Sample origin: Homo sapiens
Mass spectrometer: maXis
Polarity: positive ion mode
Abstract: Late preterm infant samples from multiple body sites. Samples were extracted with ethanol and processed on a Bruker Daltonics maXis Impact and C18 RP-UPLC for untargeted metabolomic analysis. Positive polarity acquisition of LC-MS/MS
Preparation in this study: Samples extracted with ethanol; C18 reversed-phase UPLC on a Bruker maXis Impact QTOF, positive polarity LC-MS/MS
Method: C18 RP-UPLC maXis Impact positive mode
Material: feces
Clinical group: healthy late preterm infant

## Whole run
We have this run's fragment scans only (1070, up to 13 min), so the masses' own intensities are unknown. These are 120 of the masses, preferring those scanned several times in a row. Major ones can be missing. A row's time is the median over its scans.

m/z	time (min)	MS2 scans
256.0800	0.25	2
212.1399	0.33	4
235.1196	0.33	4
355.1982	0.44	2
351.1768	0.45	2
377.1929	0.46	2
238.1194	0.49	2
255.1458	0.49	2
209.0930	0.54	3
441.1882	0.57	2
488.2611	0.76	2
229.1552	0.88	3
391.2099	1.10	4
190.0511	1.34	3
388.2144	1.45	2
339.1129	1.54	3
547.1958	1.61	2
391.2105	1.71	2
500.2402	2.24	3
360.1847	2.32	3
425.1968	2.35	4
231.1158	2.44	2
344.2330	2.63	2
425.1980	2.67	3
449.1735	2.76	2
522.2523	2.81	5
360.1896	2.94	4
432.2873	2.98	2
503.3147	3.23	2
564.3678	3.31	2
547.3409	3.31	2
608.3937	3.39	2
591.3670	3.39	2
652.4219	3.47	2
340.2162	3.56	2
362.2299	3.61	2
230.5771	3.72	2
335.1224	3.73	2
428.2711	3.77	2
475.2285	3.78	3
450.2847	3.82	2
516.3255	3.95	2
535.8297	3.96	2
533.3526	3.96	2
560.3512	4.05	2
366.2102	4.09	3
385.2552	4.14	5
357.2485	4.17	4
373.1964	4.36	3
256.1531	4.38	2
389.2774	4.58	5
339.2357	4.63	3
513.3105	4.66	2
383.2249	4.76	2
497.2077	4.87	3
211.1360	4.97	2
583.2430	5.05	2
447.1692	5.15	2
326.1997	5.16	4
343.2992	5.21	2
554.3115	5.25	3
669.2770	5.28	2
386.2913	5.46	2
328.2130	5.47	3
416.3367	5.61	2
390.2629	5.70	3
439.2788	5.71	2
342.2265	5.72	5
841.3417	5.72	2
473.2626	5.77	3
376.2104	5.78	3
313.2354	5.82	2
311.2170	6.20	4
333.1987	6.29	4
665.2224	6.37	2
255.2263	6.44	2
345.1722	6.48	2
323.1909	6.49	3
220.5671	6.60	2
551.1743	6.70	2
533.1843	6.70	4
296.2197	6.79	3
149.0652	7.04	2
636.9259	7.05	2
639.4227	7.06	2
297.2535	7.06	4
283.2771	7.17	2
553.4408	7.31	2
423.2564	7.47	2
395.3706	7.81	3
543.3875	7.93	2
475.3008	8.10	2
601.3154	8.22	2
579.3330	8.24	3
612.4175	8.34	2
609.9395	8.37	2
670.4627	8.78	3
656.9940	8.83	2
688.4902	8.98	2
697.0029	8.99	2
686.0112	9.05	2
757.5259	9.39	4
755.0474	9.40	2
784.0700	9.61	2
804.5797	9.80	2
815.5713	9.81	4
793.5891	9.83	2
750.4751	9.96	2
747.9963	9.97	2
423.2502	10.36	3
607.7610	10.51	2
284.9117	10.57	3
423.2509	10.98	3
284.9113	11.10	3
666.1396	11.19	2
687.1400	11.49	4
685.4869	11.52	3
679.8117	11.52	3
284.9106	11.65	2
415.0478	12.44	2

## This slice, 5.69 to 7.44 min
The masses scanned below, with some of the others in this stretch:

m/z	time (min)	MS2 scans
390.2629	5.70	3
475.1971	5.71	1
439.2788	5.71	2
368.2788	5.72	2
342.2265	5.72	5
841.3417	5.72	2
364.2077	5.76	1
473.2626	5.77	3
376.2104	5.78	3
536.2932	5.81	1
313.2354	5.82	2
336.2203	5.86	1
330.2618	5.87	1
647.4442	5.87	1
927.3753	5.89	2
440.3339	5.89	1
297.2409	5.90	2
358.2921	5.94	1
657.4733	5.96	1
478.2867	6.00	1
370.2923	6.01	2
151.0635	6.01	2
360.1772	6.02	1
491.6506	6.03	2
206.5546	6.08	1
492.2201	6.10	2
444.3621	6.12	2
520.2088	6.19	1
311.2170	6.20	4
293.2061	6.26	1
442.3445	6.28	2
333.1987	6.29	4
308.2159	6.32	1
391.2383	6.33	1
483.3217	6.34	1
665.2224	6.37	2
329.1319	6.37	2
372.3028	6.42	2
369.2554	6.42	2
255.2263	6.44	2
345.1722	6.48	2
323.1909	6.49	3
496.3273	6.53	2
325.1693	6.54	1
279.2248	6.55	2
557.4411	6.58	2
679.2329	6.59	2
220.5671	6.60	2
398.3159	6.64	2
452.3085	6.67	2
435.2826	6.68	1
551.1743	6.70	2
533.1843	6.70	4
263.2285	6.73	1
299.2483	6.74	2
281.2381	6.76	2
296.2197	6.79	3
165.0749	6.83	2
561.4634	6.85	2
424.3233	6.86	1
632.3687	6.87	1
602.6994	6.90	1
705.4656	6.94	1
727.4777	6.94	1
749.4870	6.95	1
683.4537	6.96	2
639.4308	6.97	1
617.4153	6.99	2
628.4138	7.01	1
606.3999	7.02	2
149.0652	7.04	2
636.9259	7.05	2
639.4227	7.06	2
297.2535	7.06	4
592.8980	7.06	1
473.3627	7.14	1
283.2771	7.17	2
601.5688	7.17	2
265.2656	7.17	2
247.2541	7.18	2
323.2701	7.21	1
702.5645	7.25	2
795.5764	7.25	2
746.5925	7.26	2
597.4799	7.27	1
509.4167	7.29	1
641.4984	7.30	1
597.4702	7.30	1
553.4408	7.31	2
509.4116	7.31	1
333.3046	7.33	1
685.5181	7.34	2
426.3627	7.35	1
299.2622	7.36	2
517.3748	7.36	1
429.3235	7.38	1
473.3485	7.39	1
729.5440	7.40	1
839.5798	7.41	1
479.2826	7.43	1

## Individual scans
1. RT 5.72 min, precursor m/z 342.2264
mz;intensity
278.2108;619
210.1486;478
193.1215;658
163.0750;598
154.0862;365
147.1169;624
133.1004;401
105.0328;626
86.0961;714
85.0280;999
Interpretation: Lipid: CAR 11:2;O (C18H31NO5, [M+H]+). The places of the oxygens and of any double bond are not determined.
Assigned peaks:
278.2108 C17H28NO2+ (loss of CH2O2 + H2O)
210.1486 C12H20NO2+
193.1215 C12H17O2+
163.0750 C10H11O2+
154.0862 C8H12NO2+
147.1169 C11H15+
133.1004 C10H13+
105.0328 C7H5O+
86.0961 C5H12N+
85.0280 C4H5O2+

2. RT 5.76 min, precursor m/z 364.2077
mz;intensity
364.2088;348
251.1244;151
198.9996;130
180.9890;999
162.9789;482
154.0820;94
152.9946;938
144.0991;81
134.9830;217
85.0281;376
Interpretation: Comes out with scan 1, and together they fit one molecule, C18H31NO5, as [M+H]+ there and [M+Na]+ here. The ion is then C18H31NNaO5+.

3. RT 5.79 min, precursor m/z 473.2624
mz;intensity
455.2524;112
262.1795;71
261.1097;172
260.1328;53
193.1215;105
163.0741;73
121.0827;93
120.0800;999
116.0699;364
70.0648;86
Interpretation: Best ion formula, uncertain: C26H37N2O6+. A better scan would help confirm this. (p = 0.79).
Assigned peaks:
455.2524 C26H35N2O5+ (loss of H2O)
262.1795 C16H24NO2+
193.1215 C12H17O2+
163.0741 C10H11O2+
120.0800 C8H10N+
116.0699 C5H10NO2+
70.0648 C4H8N+

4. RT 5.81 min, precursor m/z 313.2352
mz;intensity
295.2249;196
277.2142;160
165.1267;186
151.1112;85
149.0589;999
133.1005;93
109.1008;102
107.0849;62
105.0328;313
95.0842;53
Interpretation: Ion formula C18H33O4+; adduct and structure open. A better scan would help confirm this. (p = 0.93).
Assigned peaks:
295.2249 C18H31O3+ (loss of H2O)
277.2142 C18H29O2+ (loss of 2 H2O)
165.1267 C11H17O+
151.1112 C10H15O+
149.0589 C9H9O2+
133.1005 C10H13+
109.1008 C8H13+
107.0849 C8H11+
105.0328 C7H5O+
95.0842 C7H11+

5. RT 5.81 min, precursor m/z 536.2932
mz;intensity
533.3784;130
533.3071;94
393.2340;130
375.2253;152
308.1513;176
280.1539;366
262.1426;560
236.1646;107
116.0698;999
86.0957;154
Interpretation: Small ions: 116.0698 C5H10NO2+, 86.0957 C5H12N+. Commonly read as 86.0957 (leucine or isoleucine immonium), though other structures fit.

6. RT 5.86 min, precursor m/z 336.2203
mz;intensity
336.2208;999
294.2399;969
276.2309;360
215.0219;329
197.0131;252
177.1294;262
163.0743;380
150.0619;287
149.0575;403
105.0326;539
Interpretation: No confident match or formula.

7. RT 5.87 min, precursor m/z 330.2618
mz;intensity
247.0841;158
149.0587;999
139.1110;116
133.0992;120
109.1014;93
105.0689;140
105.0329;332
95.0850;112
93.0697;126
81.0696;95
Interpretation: Likely formula C18H32O4 ([M+NH4]+, ion C18H36NO4+). (p = 0.71).
Assigned peaks:
149.0587 C9H9O2+
139.1110 C9H15O+
109.1014 C8H13+
105.0689 C8H9+
105.0329 C7H5O+
95.0850 C7H11+
93.0697 C7H9+
81.0696 C6H9+

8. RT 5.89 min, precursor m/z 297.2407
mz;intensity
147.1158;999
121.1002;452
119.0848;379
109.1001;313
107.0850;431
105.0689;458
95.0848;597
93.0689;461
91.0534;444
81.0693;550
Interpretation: Ion formula C18H33O3+; adduct and structure open. A better scan would help confirm this. (p = 0.98).
Assigned peaks:
147.1158 C11H15+
121.1002 C9H13+
119.0848 C9H11+
109.1001 C8H13+
107.0850 C8H11+
105.0689 C8H9+
95.0848 C7H11+
93.0689 C7H9+
91.0534 C7H7+
81.0693 C6H9+

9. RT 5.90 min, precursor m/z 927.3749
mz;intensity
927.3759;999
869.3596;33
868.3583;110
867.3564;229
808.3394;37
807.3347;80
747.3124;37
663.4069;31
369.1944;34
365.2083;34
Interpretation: Precursor loses C2H4O2 to 867.3564, C6H12O6 to 747.3124.

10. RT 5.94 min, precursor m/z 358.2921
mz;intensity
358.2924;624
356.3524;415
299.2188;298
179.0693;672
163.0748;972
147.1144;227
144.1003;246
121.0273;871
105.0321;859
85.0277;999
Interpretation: Ion formula C20H40NO4+; adduct and structure open. (p = 0.94). Likely class: Fatty Acyls. A better scan would help confirm this.
Assigned peaks:
358.2924 precursor
299.2188 C17H31O4+ (loss of C3H9N)
163.0748 C10H11O2+
144.1003 C7H14NO2+
121.0273 C7H5O2+
105.0321 C7H5O+
85.0277 C4H5O2+

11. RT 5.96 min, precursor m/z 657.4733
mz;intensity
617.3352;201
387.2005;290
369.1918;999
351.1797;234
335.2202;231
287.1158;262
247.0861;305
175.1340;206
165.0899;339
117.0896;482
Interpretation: Unknown.

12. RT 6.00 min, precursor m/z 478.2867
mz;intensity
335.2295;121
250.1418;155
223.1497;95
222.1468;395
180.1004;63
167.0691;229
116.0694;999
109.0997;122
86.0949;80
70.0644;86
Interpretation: Small ions: 116.0694 C5H10NO2+, 86.0949 C5H12N+, 70.0644 C4H8N+.

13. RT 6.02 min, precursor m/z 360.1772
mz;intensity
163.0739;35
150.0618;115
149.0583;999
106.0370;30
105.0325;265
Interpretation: Ion formula C20H26NO5+; adduct and structure open. A better scan would help confirm this. (p = 0.93).
Assigned peaks:
149.0583 C9H9O2+
105.0325 C7H5O+

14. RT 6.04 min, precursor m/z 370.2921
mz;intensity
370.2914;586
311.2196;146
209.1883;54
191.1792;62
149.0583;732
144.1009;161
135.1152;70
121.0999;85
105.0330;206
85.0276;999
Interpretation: A weak lead: CAR 14:1, C21H40NO4, [M]+. A better scan would help confirm this. (p = 0.54).
Assigned peaks:
311.2196 C18H31O4+ (loss of C3H9N)
209.1883 C14H25O+
191.1792 C14H23+
149.0583 C9H9O2+
144.1009 C7H14NO2+
135.1152 C10H15+
121.0999 C9H13+
105.0330 C7H5O+
85.0276 C4H5O2+

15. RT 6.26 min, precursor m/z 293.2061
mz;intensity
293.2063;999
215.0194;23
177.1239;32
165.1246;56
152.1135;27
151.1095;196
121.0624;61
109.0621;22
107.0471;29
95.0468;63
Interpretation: Best ion formula, uncertain: C16H30NaO3+. A better scan would help confirm this. (p = 0.60).
Assigned peaks:
293.2063 precursor
177.1239 C10H18NaO+
165.1246 C9H18NaO+
151.1095 C8H16NaO+
121.0624 C6H10NaO+
109.0621 C5H10NaO+
107.0471 C5H8NaO+
95.0468 C4H8NaO+

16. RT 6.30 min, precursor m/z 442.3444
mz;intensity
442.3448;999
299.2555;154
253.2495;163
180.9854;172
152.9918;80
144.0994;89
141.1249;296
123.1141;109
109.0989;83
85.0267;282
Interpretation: Unknown.

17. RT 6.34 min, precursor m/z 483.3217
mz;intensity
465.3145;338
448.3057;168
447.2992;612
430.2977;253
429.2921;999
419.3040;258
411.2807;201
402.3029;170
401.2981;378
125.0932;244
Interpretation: Candidate ion formulas, none certain: C29H43N2O4+, score 0.64. The first would be C29H42N2O4 as [M+H]+. If C29H43N2O4+: assigned product ions: 465.3145 C29H41N2O3+, 447.2992 C29H39N2O2+, 429.2921 C29H37N2O+, 419.3040 C28H39N2O+, 411.2807 C29H35N2+, 401.2981 C28H37N2+. Precursor loses H2O to 465.3145, 2 H2O to 447.2992, 3 H2O to 429.2921, CH2O2 + H2O to 419.3040.

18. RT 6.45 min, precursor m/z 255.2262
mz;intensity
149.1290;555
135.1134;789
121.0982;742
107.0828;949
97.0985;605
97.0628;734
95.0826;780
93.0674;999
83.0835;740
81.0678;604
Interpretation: Unknown.

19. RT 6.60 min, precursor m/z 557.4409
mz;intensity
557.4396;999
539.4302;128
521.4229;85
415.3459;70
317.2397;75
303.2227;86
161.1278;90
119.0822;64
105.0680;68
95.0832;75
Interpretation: Precursor loses H2O to 539.4302, 2 H2O to 521.4229.

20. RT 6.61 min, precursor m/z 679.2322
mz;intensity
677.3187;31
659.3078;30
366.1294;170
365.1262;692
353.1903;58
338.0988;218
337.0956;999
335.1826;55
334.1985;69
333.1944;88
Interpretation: Candidate ion formulas, none certain: C43H35O8+, score 0.16.

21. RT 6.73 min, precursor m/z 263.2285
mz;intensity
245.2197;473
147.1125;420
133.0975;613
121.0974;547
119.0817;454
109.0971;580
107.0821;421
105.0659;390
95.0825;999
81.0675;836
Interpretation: Precursor loses H2O to 245.2197.

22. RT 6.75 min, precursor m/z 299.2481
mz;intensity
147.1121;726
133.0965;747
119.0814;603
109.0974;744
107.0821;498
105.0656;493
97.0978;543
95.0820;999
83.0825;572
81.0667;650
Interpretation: No annotation.

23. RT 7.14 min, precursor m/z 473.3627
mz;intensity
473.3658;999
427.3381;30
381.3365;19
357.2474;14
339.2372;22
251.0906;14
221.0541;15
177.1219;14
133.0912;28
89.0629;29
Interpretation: Best ion formula, uncertain: C30H49O4+. A better scan would help confirm this.

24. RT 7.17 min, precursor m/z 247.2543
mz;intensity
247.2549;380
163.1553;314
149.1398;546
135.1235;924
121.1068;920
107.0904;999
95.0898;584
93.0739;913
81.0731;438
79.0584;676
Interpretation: No confident match or formula.

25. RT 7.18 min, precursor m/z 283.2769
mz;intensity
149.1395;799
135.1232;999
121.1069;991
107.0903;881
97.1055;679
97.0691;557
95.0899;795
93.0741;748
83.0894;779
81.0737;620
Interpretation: Not annotated.

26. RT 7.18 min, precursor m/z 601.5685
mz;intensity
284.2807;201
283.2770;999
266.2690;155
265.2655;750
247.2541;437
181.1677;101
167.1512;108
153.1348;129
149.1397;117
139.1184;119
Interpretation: Small ions: 149.1397 C5H17N4O+.

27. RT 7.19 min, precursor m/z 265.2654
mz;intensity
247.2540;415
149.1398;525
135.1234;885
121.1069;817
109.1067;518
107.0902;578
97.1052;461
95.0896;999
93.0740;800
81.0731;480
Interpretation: Best ion formula, uncertain: C17H33N2+. Much of the strong signal is not assigned to this ion.

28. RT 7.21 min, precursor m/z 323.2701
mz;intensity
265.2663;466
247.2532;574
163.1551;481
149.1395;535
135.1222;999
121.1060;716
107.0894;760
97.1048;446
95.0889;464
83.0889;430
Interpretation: Not annotated.

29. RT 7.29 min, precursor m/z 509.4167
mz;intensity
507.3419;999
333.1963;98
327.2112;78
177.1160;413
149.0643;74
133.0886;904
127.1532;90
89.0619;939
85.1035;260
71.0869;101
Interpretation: Small ions: 71.0869 C5H11+.

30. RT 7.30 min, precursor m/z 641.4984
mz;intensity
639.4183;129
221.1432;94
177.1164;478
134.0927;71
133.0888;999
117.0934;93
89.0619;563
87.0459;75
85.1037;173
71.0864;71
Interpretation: Small ions: 87.0459 C4H7O2+, 71.0864 C5H11+.

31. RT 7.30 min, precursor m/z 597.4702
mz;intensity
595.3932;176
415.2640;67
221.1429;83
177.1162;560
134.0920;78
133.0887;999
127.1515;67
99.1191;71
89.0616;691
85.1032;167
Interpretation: Small ions: 89.0616 C4H9O2+, 85.1032 C6H13+. Commonly read as 89.0616 (polyethylene glycol unit), though other structures fit.

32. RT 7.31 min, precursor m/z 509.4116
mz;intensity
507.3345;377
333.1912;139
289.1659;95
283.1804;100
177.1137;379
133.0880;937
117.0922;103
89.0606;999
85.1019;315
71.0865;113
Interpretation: Best ion formula, uncertain: C27H57O8+. (p = 0.52).
Candidates for C27H56O8 [M+H]+, with the chance of each:
CCCCCCCCCCCCCOCCOCCOCCOCCOCCOCCOCCO 21%
CC(C)CCCCCCCCCCOCCOCCOCCOCCOCCOCCOCCO 4%
something else 75%
Assigned peaks:
117.0922 C6H13O2+
85.1019 C6H13+
71.0865 C5H11+

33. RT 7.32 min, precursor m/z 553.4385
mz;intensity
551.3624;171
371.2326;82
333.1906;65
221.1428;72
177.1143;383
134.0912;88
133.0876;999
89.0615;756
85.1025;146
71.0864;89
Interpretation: Likely formula C29H60O9 ([M+H]+, ion C29H61O9+). (p = 0.84). Likely class: Organooxygen compounds. A better scan would help confirm this.
Candidates for C29H60O9 [M+H]+, with the chance of each:
CCCCCCCCCCCCCOCCOCCOCCOCCOCCOCCOCCOCCO 19%
something else 81%
Assigned peaks:
371.2326 C16H35O9+
177.1143 C8H17O4+
133.0876 C6H13O3+
89.0615 C4H9O2+
85.1025 C6H13+
71.0864 C5H11+

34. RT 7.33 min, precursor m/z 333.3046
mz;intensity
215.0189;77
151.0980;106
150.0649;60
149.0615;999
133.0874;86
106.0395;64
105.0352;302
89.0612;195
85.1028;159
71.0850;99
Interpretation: Best ion formula, uncertain: C19H41O4+. A better scan would help confirm this. Much of the strong signal is not assigned to this ion.

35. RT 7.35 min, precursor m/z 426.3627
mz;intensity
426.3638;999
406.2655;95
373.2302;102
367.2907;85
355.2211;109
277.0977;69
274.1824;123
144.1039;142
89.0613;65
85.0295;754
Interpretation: Ion formula C25H48NO4+; adduct and structure open. (p = 0.97). Likely class: Fatty Acyls. A better scan would help confirm this.
Assigned peaks:
144.1039 C7H14NO2+
85.0295 C4H5O2+

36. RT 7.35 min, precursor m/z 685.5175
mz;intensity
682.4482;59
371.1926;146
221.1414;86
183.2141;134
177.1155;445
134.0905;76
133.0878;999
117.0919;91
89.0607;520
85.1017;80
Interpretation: Likely formula C35H72O12 ([M+H]+, ion C35H73O12+). (p = 0.89). Likely class: Organooxygen compounds.
Candidates for C35H72O12 [M+H]+, with the chance of each:
CCCCCCCCCCCCCOCCOCCOCCOCCOCCOCCOCCOCCOCCOCCOCCO 42%
CC(C)CCCCCCCCCCOCCOCCOCCOCCOCCOCCOCCOCCOCCOCCOCCO 5%
something else 53%
Assigned peaks:
371.1926 C15H31O10+
133.0878 C6H13O3+
117.0919 C6H13O2+
89.0607 C4H9O2+
85.1017 C6H13+

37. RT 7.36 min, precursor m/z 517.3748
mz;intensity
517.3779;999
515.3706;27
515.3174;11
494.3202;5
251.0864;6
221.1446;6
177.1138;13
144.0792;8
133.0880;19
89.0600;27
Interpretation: Ion formula C26H54NaO8+; adduct and structure open. This ion alone may not settle the call.

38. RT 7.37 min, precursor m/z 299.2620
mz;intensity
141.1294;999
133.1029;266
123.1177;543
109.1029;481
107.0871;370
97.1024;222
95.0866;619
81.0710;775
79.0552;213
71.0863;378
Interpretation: Tentatively 10-Oxooctadecanoic acid, CCCCCCCCC(=O)CCCCCCCCC(=O)O (C18H34O3, [M+H]+). (p = 0.57). Likely class: Fatty Acyls. A better scan would help confirm this.
Candidates for C18H34O3 [M+H]+, with the chance of each:
10-Oxooctadecanoic acid, CCCCCCCCC(=O)CCCCCCCCC(=O)O 57%
something else 43%
Assigned peaks:
141.1294 C9H17O+
133.1029 C10H13+
123.1177 C9H15+
109.1029 C8H13+
107.0871 C8H11+
97.1024 C7H13+
95.0866 C7H11+
81.0710 C6H9+
79.0552 C6H7+
71.0863 C5H11+

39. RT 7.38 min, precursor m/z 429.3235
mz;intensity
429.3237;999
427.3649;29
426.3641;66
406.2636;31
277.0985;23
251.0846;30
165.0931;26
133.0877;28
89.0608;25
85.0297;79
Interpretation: Small ions: 89.0608 C4H9O2+, 85.0297 C4H5O2+. Commonly read as 89.0608 (polyethylene glycol unit), though other structures fit.

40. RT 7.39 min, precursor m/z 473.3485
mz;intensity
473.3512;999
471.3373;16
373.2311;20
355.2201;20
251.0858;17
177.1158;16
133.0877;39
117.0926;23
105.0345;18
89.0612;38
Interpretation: Best ion formula, uncertain: C24H50NaO7+. A better scan would help confirm this.

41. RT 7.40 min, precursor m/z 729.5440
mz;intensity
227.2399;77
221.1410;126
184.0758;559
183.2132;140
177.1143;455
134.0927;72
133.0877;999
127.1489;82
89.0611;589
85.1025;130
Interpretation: Small ions: 127.1489 C9H19+, 89.0611 C4H9O2+, 85.1025 C6H13+. Commonly read as 89.0611 (polyethylene glycol unit), though other structures fit.

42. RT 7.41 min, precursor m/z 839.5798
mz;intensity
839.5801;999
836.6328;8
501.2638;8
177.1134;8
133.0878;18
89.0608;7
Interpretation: Best ion formula, uncertain: C41H84NaO15+. A better scan would help confirm this. (p = 0.68).
Candidates for C41H84O15 [M+Na]+, with the chance of each:
CCCCCCCCCCCCCOCCOCCOCCOCCOCCOCCOCCOCCOCCOCCOCCOCCOCCOCCO 29%
CC(C)CCCCCCCCCCOCCOCCOCCOCCOCCOCCOCCOCCOCCOCCOCCOCCOCCOCCO 3%
something else 68%
Assigned peaks:
839.5801 precursor
177.1134 C8H17O4+
133.0878 C6H13O3+
89.0608 C4H9O2+

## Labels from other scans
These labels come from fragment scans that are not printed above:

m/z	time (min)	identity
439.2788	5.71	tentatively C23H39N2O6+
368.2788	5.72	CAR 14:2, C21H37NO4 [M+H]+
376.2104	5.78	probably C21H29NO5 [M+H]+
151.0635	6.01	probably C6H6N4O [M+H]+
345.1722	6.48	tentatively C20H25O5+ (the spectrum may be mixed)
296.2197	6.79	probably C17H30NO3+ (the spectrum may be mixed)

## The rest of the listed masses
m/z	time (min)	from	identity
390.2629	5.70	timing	probably [M+Na]+ of the molecule that gives 368.2788 (CAR 14:2)
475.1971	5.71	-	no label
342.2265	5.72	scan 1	CAR 11:2;O, C18H31NO5 [M+H]+
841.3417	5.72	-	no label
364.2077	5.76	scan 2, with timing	probably [M+Na]+ of the molecule that gives 342.2265 (CAR 11:2;O)
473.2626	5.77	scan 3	tentatively C26H37N2O6+
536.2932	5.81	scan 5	no label
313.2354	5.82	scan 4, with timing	probably [M+H]+ of the molecule that gives 330.2618 (C18H32O4)
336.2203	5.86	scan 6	no label
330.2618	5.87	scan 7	probably C18H32O4 [M+NH4]+
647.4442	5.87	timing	probably [2M+Na]+ of the molecule that gives 330.2618 (C18H32O4)
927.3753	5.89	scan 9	no label
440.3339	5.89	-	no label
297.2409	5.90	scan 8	probably C18H33O3+
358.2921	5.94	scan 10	probably C20H40NO4+
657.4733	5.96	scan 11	no label
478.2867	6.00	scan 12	no label
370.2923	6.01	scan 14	tentatively CAR 14:1, C21H40NO4 [M]+
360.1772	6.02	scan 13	probably C20H26NO5+
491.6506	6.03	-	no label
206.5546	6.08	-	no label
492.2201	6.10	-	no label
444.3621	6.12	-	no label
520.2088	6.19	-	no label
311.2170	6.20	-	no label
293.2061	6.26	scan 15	tentatively C16H30NaO3+
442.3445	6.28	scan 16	no label
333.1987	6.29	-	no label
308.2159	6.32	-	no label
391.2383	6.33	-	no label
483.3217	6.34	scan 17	no label
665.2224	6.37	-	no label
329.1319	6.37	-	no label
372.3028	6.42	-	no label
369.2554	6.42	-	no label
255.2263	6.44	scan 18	no label
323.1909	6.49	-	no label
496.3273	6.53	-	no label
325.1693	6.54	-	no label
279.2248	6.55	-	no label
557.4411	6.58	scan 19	no label
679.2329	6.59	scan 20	no label
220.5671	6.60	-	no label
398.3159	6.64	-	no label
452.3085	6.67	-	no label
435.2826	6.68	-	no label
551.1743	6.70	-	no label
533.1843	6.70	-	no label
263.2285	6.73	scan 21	no label
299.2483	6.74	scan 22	no label
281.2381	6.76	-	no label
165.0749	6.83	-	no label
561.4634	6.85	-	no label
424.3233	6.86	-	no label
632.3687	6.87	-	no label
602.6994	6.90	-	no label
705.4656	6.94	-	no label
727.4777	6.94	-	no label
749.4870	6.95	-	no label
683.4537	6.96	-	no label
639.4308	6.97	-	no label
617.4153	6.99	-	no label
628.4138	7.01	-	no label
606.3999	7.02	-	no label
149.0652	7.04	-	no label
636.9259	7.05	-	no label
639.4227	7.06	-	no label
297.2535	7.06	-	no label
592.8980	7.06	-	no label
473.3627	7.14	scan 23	tentatively C30H49O4+
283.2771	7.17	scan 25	no label
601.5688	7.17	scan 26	no label
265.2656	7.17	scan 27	tentatively C17H33N2+ (the spectrum may be mixed)
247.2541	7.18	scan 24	no label
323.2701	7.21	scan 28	no label
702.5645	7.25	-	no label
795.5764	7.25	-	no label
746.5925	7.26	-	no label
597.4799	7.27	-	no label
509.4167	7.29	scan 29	no label
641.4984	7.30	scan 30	no label
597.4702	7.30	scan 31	no label
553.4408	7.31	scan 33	probably C29H60O9 [M+H]+
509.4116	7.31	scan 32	tentatively C27H57O8+
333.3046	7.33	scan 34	tentatively C19H41O4+ (the spectrum may be mixed)
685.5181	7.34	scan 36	probably C35H72O12 [M+H]+
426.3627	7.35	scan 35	probably C25H48NO4+
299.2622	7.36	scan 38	tentatively 10-Oxooctadecanoic acid, C18H34O3 [M+H]+
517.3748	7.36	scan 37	probably C26H54NaO8+
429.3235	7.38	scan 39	no label
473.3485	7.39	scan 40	tentatively C24H50NaO7+
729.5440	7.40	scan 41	no label
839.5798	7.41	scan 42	tentatively C41H84NaO15+
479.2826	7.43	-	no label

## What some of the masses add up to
- At 5.72 min, 2 masses probably come from one molecule, CAR 14:2 (C21H37NO4): 368.2788 [M+H]+ and 390.2629 [M+Na]+.
- At 5.72 min, 2 masses probably come from one molecule, CAR 11:2;O (C18H31NO5): 342.2265 [M+H]+ and 364.2077 [M+Na]+.
- At 5.87 min, 3 masses probably come from one molecule, C18H32O4: 330.2618 [M+NH4]+, 313.2354 [M+H]+ and 647.4442 [2M+Na]+.